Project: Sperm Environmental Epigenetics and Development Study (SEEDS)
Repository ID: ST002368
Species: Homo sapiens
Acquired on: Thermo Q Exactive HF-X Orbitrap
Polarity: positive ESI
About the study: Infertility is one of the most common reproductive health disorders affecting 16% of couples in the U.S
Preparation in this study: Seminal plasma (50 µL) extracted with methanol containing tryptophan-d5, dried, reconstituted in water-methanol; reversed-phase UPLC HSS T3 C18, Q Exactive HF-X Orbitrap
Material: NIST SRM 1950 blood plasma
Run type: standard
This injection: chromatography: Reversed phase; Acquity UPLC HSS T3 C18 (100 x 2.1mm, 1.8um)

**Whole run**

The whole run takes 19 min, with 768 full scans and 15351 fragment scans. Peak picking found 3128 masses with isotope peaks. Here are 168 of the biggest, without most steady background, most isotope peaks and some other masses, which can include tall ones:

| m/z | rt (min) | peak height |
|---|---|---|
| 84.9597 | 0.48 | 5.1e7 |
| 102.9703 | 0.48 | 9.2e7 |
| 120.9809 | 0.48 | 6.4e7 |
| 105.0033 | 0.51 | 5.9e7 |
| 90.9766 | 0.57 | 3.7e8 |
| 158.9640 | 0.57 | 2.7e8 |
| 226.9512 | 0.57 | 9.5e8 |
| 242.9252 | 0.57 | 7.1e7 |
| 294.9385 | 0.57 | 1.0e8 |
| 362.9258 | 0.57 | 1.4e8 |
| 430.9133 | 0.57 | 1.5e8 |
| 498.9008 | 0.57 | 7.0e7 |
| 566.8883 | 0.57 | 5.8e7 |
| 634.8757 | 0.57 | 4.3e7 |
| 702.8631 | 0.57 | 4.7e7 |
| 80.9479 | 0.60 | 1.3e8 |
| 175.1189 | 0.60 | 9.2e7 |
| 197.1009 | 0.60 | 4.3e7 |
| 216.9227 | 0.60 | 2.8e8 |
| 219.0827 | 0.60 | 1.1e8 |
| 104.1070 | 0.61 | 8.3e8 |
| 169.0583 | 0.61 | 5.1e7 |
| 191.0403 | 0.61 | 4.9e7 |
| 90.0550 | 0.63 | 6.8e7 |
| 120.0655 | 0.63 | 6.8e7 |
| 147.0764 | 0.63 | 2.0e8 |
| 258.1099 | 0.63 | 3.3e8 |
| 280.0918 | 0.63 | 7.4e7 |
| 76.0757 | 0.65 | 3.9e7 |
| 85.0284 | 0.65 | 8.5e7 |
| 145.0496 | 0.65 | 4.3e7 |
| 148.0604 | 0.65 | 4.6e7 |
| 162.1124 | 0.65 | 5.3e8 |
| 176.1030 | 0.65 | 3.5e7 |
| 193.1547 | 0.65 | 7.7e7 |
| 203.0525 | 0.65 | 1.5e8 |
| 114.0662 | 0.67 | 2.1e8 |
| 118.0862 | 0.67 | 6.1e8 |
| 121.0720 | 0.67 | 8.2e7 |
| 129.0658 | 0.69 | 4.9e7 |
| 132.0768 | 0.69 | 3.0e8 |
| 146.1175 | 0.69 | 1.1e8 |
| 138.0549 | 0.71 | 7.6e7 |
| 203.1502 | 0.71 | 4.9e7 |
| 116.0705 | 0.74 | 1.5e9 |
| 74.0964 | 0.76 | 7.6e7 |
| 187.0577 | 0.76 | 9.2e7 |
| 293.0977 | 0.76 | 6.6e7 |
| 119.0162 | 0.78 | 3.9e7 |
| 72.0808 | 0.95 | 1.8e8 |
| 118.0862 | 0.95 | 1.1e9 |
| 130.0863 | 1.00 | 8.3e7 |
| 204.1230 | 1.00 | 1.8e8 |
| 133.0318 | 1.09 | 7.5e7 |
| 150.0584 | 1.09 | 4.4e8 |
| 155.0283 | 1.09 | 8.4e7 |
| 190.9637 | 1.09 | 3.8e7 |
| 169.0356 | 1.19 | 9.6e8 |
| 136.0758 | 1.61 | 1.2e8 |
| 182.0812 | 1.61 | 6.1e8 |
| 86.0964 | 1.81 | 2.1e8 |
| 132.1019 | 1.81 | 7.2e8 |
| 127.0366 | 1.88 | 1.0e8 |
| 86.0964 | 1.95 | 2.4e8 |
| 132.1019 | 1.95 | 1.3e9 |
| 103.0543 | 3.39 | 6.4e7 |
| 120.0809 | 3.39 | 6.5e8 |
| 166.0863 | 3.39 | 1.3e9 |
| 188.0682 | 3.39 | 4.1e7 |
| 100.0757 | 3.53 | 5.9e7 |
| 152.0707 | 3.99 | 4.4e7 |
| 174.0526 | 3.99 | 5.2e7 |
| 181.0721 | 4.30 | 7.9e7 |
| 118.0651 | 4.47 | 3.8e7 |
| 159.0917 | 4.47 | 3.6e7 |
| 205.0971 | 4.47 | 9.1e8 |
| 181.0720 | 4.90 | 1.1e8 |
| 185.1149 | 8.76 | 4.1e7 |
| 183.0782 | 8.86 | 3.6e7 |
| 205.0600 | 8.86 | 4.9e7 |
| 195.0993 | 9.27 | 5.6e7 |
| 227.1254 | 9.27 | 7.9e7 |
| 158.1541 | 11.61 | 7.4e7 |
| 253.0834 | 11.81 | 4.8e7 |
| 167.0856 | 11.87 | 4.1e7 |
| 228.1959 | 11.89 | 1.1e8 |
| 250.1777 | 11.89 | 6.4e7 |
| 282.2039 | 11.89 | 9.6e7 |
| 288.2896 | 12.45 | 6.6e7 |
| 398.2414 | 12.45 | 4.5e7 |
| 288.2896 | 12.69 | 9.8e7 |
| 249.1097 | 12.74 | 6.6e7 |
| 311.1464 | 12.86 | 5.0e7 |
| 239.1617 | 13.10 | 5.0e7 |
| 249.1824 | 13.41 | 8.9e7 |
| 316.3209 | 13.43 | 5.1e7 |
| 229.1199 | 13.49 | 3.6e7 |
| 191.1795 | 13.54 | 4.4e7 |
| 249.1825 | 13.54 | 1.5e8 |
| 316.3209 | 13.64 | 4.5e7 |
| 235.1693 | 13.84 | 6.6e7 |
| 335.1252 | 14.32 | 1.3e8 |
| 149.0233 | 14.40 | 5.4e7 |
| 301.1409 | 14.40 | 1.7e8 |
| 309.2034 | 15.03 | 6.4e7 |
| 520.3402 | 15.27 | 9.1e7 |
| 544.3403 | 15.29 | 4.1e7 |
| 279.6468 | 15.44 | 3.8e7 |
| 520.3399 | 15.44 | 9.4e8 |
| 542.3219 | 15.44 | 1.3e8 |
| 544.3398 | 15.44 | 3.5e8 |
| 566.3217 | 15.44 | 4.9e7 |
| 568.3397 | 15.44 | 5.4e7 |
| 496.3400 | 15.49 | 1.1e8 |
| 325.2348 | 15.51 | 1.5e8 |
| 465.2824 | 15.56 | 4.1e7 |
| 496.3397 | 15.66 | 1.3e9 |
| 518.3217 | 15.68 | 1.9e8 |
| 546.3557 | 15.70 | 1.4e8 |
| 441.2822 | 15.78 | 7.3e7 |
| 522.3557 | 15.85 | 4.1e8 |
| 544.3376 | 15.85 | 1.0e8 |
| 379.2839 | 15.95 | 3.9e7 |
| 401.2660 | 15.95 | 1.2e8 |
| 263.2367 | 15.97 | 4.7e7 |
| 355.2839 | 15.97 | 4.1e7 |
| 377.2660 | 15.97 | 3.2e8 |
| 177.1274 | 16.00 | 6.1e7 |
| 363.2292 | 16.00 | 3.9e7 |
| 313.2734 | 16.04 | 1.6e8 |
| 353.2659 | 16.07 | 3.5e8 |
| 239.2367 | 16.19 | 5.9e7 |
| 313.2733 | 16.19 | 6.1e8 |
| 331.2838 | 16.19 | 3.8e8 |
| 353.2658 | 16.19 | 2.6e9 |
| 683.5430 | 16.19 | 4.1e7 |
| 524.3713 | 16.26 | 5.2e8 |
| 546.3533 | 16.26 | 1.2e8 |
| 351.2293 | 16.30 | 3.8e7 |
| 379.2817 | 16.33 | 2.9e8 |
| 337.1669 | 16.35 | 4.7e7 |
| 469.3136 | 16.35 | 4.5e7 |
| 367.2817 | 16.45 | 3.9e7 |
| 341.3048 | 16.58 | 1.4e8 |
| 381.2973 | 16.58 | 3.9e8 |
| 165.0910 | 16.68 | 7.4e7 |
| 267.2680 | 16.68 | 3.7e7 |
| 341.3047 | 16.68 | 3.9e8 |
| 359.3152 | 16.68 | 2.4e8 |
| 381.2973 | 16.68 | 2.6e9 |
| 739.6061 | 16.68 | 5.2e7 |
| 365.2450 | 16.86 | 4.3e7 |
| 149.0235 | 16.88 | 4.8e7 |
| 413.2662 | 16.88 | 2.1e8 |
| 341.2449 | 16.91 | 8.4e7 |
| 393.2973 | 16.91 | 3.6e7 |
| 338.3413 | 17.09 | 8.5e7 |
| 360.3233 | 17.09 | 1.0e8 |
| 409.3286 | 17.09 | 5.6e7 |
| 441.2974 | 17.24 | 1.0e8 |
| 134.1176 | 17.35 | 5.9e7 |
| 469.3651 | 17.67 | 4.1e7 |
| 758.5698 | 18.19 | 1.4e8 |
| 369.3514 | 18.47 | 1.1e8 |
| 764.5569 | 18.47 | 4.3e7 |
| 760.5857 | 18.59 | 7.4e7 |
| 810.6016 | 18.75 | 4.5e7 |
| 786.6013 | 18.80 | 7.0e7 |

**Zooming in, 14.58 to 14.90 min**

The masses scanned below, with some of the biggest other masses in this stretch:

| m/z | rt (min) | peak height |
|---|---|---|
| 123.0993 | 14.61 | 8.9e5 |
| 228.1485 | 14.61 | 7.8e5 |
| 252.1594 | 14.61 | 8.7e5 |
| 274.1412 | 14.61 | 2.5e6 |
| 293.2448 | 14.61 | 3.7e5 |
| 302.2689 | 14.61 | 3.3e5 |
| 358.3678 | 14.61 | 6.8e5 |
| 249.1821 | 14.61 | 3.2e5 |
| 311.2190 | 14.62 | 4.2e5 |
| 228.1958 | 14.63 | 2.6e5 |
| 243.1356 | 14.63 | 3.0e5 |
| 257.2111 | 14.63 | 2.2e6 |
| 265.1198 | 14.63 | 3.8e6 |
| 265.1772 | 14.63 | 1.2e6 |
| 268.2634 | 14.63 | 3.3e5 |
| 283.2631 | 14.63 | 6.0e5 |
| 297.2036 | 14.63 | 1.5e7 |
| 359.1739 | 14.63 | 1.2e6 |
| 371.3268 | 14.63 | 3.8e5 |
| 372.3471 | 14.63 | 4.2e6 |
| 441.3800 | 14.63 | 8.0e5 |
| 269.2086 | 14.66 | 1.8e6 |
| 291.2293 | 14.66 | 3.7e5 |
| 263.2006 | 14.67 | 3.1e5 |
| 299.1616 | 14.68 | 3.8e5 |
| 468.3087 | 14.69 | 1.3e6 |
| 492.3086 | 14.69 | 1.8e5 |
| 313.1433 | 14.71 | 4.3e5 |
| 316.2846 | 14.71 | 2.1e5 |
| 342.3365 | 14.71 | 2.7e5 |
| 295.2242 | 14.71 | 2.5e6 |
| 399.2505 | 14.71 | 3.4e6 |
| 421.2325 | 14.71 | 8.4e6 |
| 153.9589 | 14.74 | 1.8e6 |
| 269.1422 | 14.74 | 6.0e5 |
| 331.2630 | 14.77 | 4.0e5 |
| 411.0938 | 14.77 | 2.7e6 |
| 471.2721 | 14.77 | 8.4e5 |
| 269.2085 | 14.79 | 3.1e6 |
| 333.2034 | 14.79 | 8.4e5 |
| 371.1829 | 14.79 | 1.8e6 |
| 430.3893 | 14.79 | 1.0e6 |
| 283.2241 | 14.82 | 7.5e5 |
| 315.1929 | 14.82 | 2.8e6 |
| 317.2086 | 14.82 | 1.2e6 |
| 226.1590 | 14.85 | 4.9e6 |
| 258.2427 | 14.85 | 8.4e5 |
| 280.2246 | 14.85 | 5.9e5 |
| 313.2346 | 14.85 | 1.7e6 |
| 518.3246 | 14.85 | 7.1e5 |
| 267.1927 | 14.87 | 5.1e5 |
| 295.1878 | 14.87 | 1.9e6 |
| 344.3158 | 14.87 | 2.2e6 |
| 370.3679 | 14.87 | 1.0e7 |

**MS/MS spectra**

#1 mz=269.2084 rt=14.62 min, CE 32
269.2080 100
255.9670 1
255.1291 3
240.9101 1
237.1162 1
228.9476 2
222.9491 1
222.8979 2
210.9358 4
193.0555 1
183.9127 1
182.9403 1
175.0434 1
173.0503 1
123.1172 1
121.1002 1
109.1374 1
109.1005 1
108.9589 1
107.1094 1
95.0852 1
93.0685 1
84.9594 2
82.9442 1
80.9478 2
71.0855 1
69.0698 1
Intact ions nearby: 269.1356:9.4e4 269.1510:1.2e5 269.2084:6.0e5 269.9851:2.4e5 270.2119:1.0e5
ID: By mass alone: 71.0855 C5H11+, 69.0698 C5H9+. No confident formula. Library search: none.

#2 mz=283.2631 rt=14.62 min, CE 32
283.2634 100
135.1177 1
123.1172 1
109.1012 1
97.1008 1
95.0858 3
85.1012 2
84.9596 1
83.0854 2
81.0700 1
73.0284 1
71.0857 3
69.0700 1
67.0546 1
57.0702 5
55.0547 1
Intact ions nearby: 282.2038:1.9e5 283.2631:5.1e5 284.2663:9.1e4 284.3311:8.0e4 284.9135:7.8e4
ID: Composition C18H35O2+; not identified further. Possibly formed in the source.
Fragment ions:
283.2634: C18H35O2+ precursor
135.1177: C10H15+
123.1172: C9H15+
109.1012: C8H13+
97.1008: C7H13+
95.0858: C7H11+
85.1012: C6H13+
83.0854: C6H11+
81.0700: C6H9+
73.0284: C3H5O2+
71.0857: C5H11+
69.0700: C5H9+
67.0546: C5H7+
57.0702: C4H9+
55.0547: C4H7+

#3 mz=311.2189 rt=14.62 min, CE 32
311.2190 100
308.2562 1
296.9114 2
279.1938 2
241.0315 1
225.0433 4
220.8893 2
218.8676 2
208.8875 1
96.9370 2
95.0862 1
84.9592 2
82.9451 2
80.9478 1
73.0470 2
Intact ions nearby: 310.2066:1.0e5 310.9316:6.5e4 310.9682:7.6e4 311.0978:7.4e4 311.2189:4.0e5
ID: Ion formula probably C16H32NaO4+. A better scan would help confirm this.

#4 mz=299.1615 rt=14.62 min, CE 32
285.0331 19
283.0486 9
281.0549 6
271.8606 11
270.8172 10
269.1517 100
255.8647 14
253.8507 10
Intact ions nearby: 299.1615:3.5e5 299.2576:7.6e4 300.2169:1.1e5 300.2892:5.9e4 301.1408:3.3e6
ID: [M+H]+ of C12H27O6P; probably Bis(2-butoxyethyl) hydrogen phosphate, CCCCOCCOP(=O)(O)OCCOCCCC or a near isomer. A better scan would help confirm this.
Possible structures for C12H27O6P [M+H]+ (probability):
Bis(2-butoxyethyl) hydrogen phosphate, CCCCOCCOP(=O)(O)OCCOCCCC, p=31%
something else, p=69%
Fragment ions:
269.1517: C11H26O5P+ (CH2O lost)

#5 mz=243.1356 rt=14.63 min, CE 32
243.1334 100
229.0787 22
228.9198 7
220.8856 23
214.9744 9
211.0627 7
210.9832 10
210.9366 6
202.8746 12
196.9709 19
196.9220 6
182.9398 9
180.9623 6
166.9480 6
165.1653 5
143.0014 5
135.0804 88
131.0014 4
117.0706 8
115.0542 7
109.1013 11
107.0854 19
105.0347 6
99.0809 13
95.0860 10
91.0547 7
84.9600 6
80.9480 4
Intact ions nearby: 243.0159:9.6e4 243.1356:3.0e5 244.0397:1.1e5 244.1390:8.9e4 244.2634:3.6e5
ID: By mass alone: 135.0804 C9H11O+, 109.1013 C8H13+, 107.0854 C8H11+, 99.0809 C6H11O+, 95.0860 C7H11+, 91.0547 C7H7+. No confident formula. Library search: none. The spectrum may be mixed.

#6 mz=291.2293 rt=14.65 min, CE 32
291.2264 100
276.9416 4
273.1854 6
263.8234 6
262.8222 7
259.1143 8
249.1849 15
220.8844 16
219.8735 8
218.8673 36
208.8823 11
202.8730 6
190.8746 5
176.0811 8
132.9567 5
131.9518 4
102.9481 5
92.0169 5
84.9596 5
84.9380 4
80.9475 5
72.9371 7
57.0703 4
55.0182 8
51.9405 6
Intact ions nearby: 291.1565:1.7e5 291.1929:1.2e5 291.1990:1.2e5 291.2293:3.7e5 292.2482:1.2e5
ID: By mass alone: 57.0703 C4H9+, 55.0182 C3H3O+. No confident formula. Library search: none. The spectrum may be mixed.

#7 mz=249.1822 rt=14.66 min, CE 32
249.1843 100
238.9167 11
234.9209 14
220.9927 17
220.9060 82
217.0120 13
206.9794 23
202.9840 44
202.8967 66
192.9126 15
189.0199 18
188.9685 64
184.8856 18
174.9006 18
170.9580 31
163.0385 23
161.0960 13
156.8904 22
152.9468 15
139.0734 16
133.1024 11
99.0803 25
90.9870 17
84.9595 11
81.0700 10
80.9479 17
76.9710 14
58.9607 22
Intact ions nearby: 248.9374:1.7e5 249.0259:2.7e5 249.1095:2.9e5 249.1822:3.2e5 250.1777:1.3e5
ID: Reads as inorganic or metal-containing ion. The spectrum may be mixed.

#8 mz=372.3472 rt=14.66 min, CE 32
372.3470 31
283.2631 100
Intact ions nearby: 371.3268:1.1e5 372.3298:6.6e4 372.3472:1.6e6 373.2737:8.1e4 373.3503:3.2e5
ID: [M]+ of C22H46NO3; probably 2-hexadecanoyloxyethyl-(2-hydroxyethyl)-dimethylazanium, CCCCCCCCCCCCCCCC(=O)OCC[N+](C)(C)CCO or a near isomer. Likely class: Organonitrogen compounds.
Fragment ions:
372.3470: C22H46NO3+ precursor
283.2631: C18H35O2+ (C4H11NO lost)

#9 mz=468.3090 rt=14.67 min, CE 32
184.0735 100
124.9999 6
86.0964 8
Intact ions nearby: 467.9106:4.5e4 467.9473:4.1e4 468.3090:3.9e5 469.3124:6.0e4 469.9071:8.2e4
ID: Composition C22H47NO7P+; not identified further. Likely class: Glycerophospholipids.
Fragment ions:
184.0735: C5H15NO4P+
124.9999: C2H6O4P+
86.0964: C5H12N+

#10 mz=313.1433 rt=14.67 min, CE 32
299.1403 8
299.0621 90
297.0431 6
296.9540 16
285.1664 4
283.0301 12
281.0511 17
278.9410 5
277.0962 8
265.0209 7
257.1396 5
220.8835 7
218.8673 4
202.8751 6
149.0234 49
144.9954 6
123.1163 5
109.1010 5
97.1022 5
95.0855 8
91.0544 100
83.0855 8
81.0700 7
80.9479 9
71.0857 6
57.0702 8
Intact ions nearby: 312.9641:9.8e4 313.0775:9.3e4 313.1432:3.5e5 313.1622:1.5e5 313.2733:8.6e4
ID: By mass alone: 123.1163 C9H15+, 109.1010 C8H13+, 95.0855 C7H11+, 91.0544 C7H7+, 83.0855 C6H11+, 81.0700 C6H9+, 71.0857 C5H11+, 57.0702 C4H9+. No confident formula. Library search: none. The spectrum may be mixed.

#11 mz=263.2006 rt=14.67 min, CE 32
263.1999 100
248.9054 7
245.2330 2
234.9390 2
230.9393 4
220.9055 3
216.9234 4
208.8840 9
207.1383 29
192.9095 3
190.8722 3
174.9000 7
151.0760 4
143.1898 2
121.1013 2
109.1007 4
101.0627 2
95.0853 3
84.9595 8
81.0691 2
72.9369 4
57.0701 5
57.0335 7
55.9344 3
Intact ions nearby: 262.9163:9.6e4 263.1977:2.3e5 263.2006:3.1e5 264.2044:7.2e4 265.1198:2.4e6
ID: Ion formula probably C17H27O2+. A better scan would help confirm this. The spectrum may be mixed.
Fragment ions:
263.1999: C17H27O2+ precursor
207.1383: C13H19O2+ (C4H8 lost)
151.0760: C9H11O2+
121.1013: C9H13+
109.1007: C8H13+
95.0853: C7H11+
81.0691: C6H9+
57.0701: C4H9+
57.0335: C3H5O+

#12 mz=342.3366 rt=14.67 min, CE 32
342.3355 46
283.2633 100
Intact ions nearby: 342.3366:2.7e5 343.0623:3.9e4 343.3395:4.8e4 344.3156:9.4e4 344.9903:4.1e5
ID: [M]+ of C21H44NO2; a weak lead is hexadecanoylcholine, CCCCCCCCCCCCCCCC(=O)OCC[N+](C)(C)C or something close to it. Likely class: Organonitrogen compounds.
Fragment ions:
342.3355: C21H44NO2+ precursor
283.2633: C18H35O2+ (C3H9N lost)

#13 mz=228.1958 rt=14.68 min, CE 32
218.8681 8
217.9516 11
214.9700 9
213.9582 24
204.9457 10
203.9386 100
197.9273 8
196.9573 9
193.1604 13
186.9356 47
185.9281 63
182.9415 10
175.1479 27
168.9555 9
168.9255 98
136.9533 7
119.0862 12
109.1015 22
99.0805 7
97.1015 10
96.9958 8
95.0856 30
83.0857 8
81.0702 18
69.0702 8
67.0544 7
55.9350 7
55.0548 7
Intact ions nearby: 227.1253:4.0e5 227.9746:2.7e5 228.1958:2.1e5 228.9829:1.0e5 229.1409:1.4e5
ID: Ion formula probably C13H26NO2+. This spectrum alone may not be enough to confirm it. Much of the strong signal is not assigned to this ion. The spectrum may be mixed.

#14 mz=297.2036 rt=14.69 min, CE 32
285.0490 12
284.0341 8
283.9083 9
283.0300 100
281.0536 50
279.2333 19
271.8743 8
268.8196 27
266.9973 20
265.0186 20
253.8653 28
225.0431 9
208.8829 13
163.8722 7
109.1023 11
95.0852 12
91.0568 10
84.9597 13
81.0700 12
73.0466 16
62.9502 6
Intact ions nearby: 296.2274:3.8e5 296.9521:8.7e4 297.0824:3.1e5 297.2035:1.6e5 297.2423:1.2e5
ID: Reads as siloxane background ion. A better scan would help confirm this. The spectrum may be mixed.

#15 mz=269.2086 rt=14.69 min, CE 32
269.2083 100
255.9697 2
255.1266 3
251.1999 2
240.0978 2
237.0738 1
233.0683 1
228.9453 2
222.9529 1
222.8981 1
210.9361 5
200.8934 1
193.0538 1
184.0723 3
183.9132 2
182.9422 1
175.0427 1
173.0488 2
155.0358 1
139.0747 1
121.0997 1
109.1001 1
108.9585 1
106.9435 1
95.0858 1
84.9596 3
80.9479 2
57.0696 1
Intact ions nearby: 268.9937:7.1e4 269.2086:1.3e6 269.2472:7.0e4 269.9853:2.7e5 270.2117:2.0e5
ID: By mass alone: 57.0696 C4H9+. No confident formula. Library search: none.

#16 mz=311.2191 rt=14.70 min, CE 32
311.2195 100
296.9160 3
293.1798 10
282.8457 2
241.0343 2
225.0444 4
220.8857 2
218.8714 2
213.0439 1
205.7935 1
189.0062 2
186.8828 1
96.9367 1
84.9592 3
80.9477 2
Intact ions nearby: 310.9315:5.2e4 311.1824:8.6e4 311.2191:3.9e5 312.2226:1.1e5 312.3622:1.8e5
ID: Ion formula probably C16H32NaO4+. A better scan would help confirm this.

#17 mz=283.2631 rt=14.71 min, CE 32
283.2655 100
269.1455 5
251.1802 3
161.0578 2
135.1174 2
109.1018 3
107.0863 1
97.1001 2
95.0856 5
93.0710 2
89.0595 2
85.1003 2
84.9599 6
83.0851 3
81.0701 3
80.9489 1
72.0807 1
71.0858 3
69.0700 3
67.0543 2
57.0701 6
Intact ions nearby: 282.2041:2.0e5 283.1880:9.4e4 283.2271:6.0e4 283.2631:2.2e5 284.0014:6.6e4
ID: By mass alone: 95.0856 C7H11+, 89.0595 C4H9O2+, 83.0851 C6H11+, 81.0701 C6H9+, 72.0807 C4H10N+, 71.0858 C5H11+, 69.0700 C5H9+, 67.0543 C5H7+, 57.0701 C4H9+. No confident formula. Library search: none. The spectrum may be mixed.

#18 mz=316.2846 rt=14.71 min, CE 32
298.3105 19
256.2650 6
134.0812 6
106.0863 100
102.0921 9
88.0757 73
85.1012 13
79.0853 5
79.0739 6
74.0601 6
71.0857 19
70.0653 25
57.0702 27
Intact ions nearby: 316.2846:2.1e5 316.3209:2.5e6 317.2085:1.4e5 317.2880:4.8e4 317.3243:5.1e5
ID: Ion C18H38NO3+, likely [M+H]+ of C18H37NO3; structure open. The spectrum may be mixed.
Possible structures for C18H37NO3 [M+H]+ (probability):
N,N-bis(2-hydroxyethyl)tetradecanamide, CCCCCCCCCCCCCC(=O)N(CCO)CCO, p=25%
something else, p=75%
Fragment ions:
134.0812: C5H12NO3+
106.0863: C4H12NO2+
102.0921: C5H12NO+
88.0757: C4H10NO+
85.1012: C6H13+
74.0601: C3H8NO+
71.0857: C5H11+
70.0653: C4H8N+
57.0702: C4H9+

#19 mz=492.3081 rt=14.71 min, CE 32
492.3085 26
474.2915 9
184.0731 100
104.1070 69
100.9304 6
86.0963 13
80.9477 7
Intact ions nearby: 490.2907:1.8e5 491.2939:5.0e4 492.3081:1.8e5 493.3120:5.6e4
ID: Fragments are those of a lysophosphatidylcholine. Mass fits LPC 16:2, C24H46NO7P, as [M+H]+. The chain is known only by its carbons and double bonds.
Fragment ions:
492.3085: C24H47NO7P+ precursor
184.0731: C5H15NO4P+
104.1070: C5H14NO+
86.0963: C5H12N+

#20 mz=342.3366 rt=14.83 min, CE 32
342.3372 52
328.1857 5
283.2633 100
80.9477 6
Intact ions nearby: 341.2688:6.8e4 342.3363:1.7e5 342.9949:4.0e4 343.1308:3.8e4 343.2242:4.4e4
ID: Composition C21H44NO2+; not identified further. Likely class: Organonitrogen compounds.
Fragment ions:
342.3372: C21H44NO2+ precursor
283.2633: C18H35O2+ (C3H9N lost)

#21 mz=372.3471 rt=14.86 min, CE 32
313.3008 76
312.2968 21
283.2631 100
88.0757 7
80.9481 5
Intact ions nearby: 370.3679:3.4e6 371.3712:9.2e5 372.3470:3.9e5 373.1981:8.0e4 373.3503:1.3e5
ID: Composition C22H46NO3+; not identified further.
Possible structures (probability):
2-hexadecanoyloxyethyl-(2-hydroxyethyl)-dimethylazanium, CCCCCCCCCCCCCCCC(=O)OCC[N+](C)(C)CCO as [M]+, p=15%
6-heptadecyl-4-hydroxyoxan-2-one, CCCCCCCCCCCCCCCCCC1CC(O)CC(=O)O1 as [M+NH4]+, p=4%
something else, p=81%
Fragment ions:
283.2631: C18H35O2+ (C4H11NO lost)
88.0757: C4H10NO+

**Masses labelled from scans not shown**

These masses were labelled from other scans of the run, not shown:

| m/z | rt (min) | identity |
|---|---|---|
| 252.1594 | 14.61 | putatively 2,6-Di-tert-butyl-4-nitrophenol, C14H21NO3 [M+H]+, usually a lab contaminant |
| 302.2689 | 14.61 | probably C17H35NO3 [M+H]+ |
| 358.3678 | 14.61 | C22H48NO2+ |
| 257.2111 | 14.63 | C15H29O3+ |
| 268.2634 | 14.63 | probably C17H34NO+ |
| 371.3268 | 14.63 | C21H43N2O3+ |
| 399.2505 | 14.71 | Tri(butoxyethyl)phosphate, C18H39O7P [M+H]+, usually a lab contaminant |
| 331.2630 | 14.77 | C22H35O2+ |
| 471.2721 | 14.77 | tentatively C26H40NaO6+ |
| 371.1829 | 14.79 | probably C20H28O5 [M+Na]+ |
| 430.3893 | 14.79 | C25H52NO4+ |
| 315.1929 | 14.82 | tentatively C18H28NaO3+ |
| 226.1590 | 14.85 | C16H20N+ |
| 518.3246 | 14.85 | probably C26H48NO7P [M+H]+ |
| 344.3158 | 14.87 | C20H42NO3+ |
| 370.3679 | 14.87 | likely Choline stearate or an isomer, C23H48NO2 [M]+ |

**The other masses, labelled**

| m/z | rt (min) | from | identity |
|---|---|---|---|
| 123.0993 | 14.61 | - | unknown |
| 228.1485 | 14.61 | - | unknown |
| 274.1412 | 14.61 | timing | probably [M+Na]+ of the molecule that gives 252.1594 (putatively 2,6-Di-tert-butyl-4-nitrophenol), usually a lab contaminant |
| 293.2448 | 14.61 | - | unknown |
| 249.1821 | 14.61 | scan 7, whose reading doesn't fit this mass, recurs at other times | unknown (perhaps background, or a peak's tail) |
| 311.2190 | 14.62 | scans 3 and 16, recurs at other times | tentatively C16H32NaO4+ (perhaps background, or a peak's tail) |
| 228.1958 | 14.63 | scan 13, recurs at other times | tentatively C13H26NO2+ (the spectrum may be mixed) (perhaps background, or a peak's tail) |
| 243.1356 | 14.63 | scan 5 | unknown |
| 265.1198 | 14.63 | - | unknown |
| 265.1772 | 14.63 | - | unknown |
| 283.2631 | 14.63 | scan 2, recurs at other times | C18H35O2+ (perhaps background, or a peak's tail) |
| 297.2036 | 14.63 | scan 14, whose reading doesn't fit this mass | unknown |
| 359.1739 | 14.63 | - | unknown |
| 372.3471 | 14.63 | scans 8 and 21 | likely 2-hexadecanoyloxyethyl-(2-hydroxyethyl)-dimethylazanium or an isomer, C22H46NO3 [M]+ |
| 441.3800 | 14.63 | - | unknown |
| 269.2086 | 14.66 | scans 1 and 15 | unknown |
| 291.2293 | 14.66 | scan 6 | unknown |
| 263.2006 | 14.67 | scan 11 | tentatively C17H27O2+ (the spectrum may be mixed) |
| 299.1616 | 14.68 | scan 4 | likely Bis(2-butoxyethyl) hydrogen phosphate or an isomer, C12H27O6P [M+H]+, usually a lab contaminant |
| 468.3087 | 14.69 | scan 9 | C22H47NO7P+ |
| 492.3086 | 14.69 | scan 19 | LPC 16:2, C24H46NO7P [M+H]+ |
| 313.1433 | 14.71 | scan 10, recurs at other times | unknown (perhaps background, or a peak's tail) |
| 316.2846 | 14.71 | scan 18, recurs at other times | probably C18H37NO3 [M+H]+ (the spectrum may be mixed) (perhaps background, or a peak's tail) |
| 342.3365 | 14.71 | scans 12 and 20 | tentatively hexadecanoylcholine or an isomer, C21H44NO2 [M]+ |
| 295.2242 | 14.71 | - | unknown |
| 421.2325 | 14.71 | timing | probably [M+Na]+ of the molecule that gives 399.2505 (Tri(butoxyethyl)phosphate), usually a lab contaminant |
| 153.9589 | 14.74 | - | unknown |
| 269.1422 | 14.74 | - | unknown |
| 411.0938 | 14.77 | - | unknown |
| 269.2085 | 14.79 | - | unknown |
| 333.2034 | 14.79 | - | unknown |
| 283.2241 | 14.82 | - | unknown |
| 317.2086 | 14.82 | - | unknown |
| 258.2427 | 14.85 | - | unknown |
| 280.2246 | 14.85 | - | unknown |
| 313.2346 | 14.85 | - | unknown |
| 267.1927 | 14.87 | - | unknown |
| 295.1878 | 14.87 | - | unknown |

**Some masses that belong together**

- At 14.61 min, 2 masses probably come from one molecule, putatively 2,6-Di-tert-butyl-4-nitrophenol (C14H21NO3), usually a lab contaminant: 252.1594 [M+H]+ and 274.1412 [M+Na]+.
- At 14.71 min, 2 masses probably come from one molecule, Tri(butoxyethyl)phosphate (C18H39O7P), usually a lab contaminant: 399.2505 [M+H]+ and 421.2325 [M+Na]+.